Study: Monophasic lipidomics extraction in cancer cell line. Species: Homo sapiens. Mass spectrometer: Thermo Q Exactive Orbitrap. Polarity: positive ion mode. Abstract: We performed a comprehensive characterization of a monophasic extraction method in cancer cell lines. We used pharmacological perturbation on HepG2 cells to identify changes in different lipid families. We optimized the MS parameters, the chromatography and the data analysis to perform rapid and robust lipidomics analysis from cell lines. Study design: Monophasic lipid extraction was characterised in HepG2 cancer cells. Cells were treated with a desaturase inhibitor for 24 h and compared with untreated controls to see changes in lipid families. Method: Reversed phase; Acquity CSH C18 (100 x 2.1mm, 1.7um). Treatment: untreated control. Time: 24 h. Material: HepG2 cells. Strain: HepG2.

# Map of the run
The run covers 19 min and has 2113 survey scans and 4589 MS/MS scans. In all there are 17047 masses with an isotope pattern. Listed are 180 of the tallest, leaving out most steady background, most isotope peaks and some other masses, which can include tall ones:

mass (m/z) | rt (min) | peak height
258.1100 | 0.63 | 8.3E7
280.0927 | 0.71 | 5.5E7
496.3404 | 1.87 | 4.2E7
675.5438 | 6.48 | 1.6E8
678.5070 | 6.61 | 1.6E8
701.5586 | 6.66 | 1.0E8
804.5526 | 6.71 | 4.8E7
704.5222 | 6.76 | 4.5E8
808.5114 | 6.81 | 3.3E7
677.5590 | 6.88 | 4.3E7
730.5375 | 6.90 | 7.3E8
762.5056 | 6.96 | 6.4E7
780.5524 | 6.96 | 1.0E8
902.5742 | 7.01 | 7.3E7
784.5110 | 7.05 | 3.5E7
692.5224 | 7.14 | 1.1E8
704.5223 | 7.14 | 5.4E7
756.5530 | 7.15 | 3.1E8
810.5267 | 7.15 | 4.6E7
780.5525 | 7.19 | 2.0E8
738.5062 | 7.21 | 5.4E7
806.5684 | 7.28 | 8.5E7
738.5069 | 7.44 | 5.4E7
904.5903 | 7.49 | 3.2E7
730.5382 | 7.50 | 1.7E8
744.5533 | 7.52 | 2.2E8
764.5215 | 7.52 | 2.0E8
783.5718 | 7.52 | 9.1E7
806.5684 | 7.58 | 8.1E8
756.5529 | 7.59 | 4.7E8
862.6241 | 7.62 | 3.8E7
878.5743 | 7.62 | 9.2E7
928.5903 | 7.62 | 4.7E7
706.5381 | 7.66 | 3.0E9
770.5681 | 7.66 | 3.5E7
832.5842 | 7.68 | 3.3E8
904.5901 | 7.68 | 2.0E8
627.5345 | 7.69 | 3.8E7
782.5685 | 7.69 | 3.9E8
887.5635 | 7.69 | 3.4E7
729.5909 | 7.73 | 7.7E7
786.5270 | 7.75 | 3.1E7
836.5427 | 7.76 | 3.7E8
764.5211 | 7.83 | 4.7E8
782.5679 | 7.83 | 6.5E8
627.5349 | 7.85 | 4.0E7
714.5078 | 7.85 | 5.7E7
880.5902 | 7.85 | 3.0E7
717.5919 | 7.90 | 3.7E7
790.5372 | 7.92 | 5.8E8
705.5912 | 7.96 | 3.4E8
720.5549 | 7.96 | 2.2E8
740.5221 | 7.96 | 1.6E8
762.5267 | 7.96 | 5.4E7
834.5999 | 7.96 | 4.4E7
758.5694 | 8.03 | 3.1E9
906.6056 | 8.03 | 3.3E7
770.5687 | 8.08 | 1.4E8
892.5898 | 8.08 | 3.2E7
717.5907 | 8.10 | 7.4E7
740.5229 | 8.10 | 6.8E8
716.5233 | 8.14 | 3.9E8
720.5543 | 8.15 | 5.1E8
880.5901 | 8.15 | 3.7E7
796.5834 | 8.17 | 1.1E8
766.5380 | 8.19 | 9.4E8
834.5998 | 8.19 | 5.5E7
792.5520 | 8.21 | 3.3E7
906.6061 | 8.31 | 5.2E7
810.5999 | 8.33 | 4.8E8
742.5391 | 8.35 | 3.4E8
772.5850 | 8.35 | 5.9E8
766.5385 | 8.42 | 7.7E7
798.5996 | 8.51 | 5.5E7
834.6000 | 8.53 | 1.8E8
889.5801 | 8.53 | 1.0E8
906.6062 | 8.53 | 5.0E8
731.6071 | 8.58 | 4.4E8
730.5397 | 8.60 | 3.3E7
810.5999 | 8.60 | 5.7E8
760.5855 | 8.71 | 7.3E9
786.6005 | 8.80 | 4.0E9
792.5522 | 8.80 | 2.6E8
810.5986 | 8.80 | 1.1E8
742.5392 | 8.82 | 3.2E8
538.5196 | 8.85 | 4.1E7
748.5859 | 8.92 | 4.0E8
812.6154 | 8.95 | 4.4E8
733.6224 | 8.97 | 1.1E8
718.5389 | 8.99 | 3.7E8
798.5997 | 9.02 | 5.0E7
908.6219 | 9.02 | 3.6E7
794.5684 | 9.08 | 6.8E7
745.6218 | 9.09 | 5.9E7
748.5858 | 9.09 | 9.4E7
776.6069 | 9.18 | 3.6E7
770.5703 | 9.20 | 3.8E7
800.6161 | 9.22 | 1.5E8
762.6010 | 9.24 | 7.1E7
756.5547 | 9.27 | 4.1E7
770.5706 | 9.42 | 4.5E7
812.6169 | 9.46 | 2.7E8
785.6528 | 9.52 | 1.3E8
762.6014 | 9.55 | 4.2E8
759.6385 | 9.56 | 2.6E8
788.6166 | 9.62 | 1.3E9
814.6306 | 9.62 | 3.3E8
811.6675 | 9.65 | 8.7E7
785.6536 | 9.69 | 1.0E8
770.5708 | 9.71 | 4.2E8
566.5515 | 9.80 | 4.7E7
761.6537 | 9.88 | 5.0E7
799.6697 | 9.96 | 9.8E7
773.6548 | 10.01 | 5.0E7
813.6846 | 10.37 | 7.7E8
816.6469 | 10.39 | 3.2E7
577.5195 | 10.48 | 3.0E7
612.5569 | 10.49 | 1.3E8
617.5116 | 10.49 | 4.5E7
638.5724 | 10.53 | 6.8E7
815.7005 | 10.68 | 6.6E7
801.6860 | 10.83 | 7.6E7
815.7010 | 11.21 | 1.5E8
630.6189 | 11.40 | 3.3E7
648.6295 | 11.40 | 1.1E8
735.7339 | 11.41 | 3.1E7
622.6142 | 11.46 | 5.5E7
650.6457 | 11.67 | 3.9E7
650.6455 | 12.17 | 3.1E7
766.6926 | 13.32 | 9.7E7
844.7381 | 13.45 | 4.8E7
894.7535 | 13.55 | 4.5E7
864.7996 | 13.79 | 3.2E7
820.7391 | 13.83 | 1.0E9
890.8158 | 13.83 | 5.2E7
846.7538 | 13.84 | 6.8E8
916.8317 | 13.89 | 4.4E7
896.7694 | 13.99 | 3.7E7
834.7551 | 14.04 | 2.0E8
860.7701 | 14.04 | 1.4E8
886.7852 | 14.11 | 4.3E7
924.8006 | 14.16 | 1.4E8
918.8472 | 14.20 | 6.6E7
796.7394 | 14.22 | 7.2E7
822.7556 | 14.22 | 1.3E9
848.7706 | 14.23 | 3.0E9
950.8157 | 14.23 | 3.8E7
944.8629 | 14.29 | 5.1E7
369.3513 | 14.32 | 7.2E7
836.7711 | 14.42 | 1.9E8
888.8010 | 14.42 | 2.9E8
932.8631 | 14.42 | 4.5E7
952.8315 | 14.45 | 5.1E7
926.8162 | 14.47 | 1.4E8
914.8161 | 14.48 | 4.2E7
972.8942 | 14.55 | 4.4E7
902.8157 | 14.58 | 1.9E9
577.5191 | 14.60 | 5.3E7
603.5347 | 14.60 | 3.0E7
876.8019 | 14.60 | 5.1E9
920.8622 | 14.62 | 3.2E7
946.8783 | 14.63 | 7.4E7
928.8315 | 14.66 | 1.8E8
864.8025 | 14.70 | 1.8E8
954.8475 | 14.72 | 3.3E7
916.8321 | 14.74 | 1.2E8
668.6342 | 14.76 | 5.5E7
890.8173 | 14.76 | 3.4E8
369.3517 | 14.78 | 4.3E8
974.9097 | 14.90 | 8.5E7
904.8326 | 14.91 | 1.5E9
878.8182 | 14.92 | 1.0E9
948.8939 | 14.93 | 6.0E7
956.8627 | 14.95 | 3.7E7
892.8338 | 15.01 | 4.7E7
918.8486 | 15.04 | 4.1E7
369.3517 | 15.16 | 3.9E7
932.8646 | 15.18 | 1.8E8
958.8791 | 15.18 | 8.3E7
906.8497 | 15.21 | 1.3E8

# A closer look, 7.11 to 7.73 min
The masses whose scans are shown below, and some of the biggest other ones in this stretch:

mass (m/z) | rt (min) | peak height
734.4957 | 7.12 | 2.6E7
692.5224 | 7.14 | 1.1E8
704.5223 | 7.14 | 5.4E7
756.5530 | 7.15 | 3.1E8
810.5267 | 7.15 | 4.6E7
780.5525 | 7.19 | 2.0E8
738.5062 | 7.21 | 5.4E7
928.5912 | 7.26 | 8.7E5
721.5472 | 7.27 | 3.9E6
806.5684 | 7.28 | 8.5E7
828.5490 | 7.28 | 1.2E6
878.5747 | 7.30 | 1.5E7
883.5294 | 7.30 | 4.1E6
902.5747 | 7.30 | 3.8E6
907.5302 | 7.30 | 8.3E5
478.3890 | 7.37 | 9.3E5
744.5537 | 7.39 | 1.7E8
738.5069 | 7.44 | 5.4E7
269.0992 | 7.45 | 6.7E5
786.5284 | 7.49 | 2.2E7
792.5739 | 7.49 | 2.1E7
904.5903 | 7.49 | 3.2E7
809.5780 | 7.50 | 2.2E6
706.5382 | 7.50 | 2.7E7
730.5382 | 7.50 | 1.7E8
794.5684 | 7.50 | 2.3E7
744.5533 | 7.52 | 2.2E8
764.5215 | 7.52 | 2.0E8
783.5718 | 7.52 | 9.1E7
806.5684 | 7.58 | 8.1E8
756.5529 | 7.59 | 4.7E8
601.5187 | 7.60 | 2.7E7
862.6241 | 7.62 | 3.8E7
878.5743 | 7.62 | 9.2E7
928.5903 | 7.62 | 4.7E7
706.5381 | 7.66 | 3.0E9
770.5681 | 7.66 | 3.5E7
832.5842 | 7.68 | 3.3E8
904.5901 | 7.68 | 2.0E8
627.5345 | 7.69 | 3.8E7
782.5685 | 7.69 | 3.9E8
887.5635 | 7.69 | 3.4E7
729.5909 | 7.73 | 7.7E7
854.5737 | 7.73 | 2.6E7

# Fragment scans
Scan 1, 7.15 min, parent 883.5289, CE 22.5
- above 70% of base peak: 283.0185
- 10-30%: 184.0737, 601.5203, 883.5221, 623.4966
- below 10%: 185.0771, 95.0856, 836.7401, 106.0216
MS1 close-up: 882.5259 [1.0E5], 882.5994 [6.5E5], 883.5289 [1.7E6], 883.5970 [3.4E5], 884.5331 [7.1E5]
Ion C45H81NaO13P+, likely [M+Na]+ of C45H81O13P; structure open. Confidence 0.95.
Assigned peaks: 883.5221 = precursor; 601.5203 = C39H69O4+; 283.0185 = C6H13NaO9P+

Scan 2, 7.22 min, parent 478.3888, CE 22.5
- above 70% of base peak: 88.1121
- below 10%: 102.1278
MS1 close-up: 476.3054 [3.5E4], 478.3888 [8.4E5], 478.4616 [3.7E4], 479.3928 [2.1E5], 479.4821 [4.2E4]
Ion formula C29H52NO4+; adduct and structure open. Confidence 0.97.
Assigned peaks: 88.1121 = C5H14N+

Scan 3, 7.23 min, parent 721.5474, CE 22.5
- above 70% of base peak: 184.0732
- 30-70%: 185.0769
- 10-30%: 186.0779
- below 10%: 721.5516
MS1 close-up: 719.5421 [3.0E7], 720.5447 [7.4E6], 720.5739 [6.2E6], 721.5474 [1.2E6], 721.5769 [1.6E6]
Tentatively the lipid PC 30:1 (C38H74NO8P, [M+NH4]+). This ion alone may not settle the call. Confidence 0.52. The spectrum may be mixed.
Assigned peaks: 721.5516 = precursor; 184.0732 = C5H15NO4P+

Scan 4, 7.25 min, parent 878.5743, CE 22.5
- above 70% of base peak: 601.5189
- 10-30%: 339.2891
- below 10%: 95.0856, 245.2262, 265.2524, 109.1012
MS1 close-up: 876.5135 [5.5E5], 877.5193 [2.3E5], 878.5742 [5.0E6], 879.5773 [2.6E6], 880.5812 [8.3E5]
Comes out with scan 1, and the two masses fit one molecule, C45H81O13P, as [M+Na]+ there and [M+NH4]+ here. PI 36:3, C45H81O13P, [M+NH4]+; phosphatidylinositol by its class-specific fragments.
Assigned peaks: 601.5189 = C39H69O4+; 339.2891 = C21H39O3+

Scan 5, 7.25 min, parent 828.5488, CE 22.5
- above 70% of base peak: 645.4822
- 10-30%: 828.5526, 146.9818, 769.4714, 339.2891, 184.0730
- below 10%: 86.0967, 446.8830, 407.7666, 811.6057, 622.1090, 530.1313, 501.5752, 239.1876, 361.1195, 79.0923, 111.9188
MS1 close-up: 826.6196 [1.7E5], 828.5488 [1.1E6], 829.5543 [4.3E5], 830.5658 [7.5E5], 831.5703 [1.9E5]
Ion C46H80NNaO8P+, likely [M+Na]+ of C46H80NO8P; structure open. A better scan would help confirm this. Confidence 0.92.
Assigned peaks: 828.5526 = precursor; 339.2891 = C21H39O3+; 146.9818 = C2H5NaO4P+; 86.0967 = C5H12N+

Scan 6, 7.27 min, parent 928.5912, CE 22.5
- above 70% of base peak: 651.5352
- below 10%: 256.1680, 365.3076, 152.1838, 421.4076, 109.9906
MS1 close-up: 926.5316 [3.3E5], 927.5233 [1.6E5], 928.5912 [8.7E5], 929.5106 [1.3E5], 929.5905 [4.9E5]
Fragments are those of a phosphatidylinositol. Mass fits PI 40:6, C49H83O13P, as [M+NH4]+.

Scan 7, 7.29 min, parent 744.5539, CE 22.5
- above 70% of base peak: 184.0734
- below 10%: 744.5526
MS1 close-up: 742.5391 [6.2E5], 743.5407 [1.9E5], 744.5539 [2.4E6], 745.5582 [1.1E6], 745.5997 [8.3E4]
Ion C41H79NO8P+, likely [M+H]+ of C41H78NO8P; structure open. Confidence 0.92.
Assigned peaks: 744.5526 = precursor; 184.0734 = C5H15NO4P+

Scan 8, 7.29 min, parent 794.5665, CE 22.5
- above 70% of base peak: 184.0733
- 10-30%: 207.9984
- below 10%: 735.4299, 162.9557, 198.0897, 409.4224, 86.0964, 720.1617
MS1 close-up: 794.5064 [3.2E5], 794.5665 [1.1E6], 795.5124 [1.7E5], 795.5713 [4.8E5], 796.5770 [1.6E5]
Ion formula C45H81NO8P+; adduct and structure open. Confidence 1.00.
Assigned peaks: 184.0733 = C5H15NO4P+

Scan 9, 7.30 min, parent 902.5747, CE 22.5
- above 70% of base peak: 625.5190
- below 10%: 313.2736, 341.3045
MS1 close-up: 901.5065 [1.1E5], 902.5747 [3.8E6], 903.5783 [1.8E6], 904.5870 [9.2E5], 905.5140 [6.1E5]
Fragments are those of a phosphatidylinositol. Mass fits PI 38:5, C47H81O13P, as [M+NH4]+.
Assigned peaks: 341.3045 = C21H41O3+; 313.2736 = C19H37O3+

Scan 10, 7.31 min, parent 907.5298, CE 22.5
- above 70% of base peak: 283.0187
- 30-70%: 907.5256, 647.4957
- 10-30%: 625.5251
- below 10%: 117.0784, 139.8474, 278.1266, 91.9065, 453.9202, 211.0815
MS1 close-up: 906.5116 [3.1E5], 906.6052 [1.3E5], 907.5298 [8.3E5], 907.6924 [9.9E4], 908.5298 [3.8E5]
Elutes with scan 9, and together they fit one molecule, C47H81O13P, as [M+NH4]+ there and [M+Na]+ here. That would make the ion C47H81NaO13P+.
Assigned peaks: 907.5256 = precursor; 283.0187 = C6H13NaO9P+; 211.0815 = C7H15O7+

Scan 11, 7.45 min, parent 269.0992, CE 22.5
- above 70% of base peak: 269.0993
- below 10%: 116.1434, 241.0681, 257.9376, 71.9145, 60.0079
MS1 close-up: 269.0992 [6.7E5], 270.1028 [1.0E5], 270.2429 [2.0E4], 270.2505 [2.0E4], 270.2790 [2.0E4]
Neutral losses: C2H4 to 241.0681.

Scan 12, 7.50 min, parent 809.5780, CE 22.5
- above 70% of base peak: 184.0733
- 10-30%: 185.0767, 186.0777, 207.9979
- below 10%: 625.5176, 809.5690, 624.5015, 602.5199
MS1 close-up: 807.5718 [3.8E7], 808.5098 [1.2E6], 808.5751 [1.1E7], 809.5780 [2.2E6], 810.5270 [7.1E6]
Ion formula probably C45H82N2O8P+. This ion alone may not settle the call. Confidence 0.71.
Assigned peaks: 184.0733 = C5H15NO4P+

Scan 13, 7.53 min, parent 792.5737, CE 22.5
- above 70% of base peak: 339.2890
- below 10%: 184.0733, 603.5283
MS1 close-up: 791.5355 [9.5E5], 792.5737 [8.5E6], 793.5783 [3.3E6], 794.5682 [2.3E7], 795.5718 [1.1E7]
Ion formula probably C42H83NO10P+.
Assigned peaks: 339.2890 = C21H39O3+

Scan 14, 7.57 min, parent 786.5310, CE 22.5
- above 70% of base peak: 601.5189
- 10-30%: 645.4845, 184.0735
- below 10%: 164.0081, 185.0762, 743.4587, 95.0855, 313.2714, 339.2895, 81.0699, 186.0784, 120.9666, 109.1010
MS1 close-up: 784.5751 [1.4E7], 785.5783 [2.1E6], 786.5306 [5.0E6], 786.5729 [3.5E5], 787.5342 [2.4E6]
Fragments are those of a phosphatidylserine. Mass fits PS 36:3, C42H76NO10P, as [M+H]+.
Assigned peaks: 645.4845 = C36H70O7P+; 601.5189 = C39H69O4+; 339.2895 = C21H39O3+; 95.0855 = C7H11+

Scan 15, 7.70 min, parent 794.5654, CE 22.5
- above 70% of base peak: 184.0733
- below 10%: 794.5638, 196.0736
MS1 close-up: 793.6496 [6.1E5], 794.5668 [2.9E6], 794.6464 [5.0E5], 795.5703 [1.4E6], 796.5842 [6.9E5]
Ion formula probably C45H81NO8P+.
Assigned peaks: 794.5638 = precursor; 184.0733 = C5H15NO4P+

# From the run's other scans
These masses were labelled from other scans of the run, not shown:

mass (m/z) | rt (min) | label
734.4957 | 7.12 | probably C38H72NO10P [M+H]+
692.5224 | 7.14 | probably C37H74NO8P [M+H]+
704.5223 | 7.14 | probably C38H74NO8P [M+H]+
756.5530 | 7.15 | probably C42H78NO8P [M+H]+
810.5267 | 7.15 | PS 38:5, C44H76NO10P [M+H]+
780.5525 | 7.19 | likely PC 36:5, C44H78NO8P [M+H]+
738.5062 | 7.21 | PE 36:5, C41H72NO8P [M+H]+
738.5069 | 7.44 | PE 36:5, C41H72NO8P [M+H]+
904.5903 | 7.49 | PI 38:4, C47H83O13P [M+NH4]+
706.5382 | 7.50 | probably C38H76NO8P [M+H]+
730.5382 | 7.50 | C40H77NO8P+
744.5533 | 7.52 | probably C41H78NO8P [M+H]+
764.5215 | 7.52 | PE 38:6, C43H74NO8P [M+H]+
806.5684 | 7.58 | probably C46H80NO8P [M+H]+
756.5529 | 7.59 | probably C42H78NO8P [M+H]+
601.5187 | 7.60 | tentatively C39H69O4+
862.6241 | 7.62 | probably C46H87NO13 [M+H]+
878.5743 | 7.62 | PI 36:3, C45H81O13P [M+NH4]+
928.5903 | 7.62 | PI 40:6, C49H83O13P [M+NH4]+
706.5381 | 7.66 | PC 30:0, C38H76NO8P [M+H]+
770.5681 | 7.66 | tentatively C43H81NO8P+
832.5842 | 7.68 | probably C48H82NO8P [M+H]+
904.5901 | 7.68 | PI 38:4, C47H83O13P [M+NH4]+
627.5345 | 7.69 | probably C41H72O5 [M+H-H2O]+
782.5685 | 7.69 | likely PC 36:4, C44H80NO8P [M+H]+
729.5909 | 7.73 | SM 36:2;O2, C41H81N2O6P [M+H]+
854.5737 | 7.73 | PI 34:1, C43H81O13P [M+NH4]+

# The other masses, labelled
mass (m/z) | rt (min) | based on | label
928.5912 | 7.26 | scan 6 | PI 40:6, C49H83O13P [M+NH4]+
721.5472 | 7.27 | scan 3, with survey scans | probably an isotope peak of 718.5386, and not the ion that its scan alone suggests
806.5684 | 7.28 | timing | probably [M+H]+ of the molecule that gives 828.5490 (C46H80NO8P)
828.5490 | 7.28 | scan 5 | probably C46H80NO8P [M+Na]+
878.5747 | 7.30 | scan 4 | PI 36:3, C45H81O13P [M+NH4]+
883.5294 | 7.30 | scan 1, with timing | probably [M+Na]+ of the molecule that gives 878.5747 (PI 36:3)
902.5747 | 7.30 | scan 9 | PI 38:5, C47H81O13P [M+NH4]+
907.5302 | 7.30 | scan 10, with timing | probably [M+Na]+ of the molecule that gives 902.5747 (PI 38:5)
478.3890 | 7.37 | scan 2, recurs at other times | C29H52NO4+ (perhaps background, or a peak's tail)
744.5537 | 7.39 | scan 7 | probably C41H78NO8P [M+H]+
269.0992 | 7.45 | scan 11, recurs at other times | unknown (perhaps background, or a peak's tail)
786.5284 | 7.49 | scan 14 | PS 36:3, C42H76NO10P [M+H]+
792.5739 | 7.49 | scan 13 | tentatively C42H83NO10P+
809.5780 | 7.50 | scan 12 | tentatively C45H82N2O8P+
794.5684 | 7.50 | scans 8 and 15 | C45H81NO8P+
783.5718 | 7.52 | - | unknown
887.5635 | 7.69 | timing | probably [M+H]+ of the molecule that gives 904.5901 (PI 38:4)

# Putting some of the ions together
- At 7.28 min, 2 masses probably come from one molecule, C46H80NO8P: 828.5490 [M+Na]+ and 806.5684 [M+H]+.
- At 7.30 min, 2 masses probably come from one molecule, PI 36:3 (C45H81O13P): 878.5747 [M+NH4]+ and 883.5294 [M+Na]+.
- At 7.30 min, 2 masses probably come from one molecule, PI 38:5 (C47H81O13P): 902.5747 [M+NH4]+ and 907.5302 [M+Na]+.
- At 7.68 min, 2 masses probably come from one molecule, PI 38:4 (C47H83O13P): 904.5901 [M+NH4]+ and 887.5635 [M+H]+.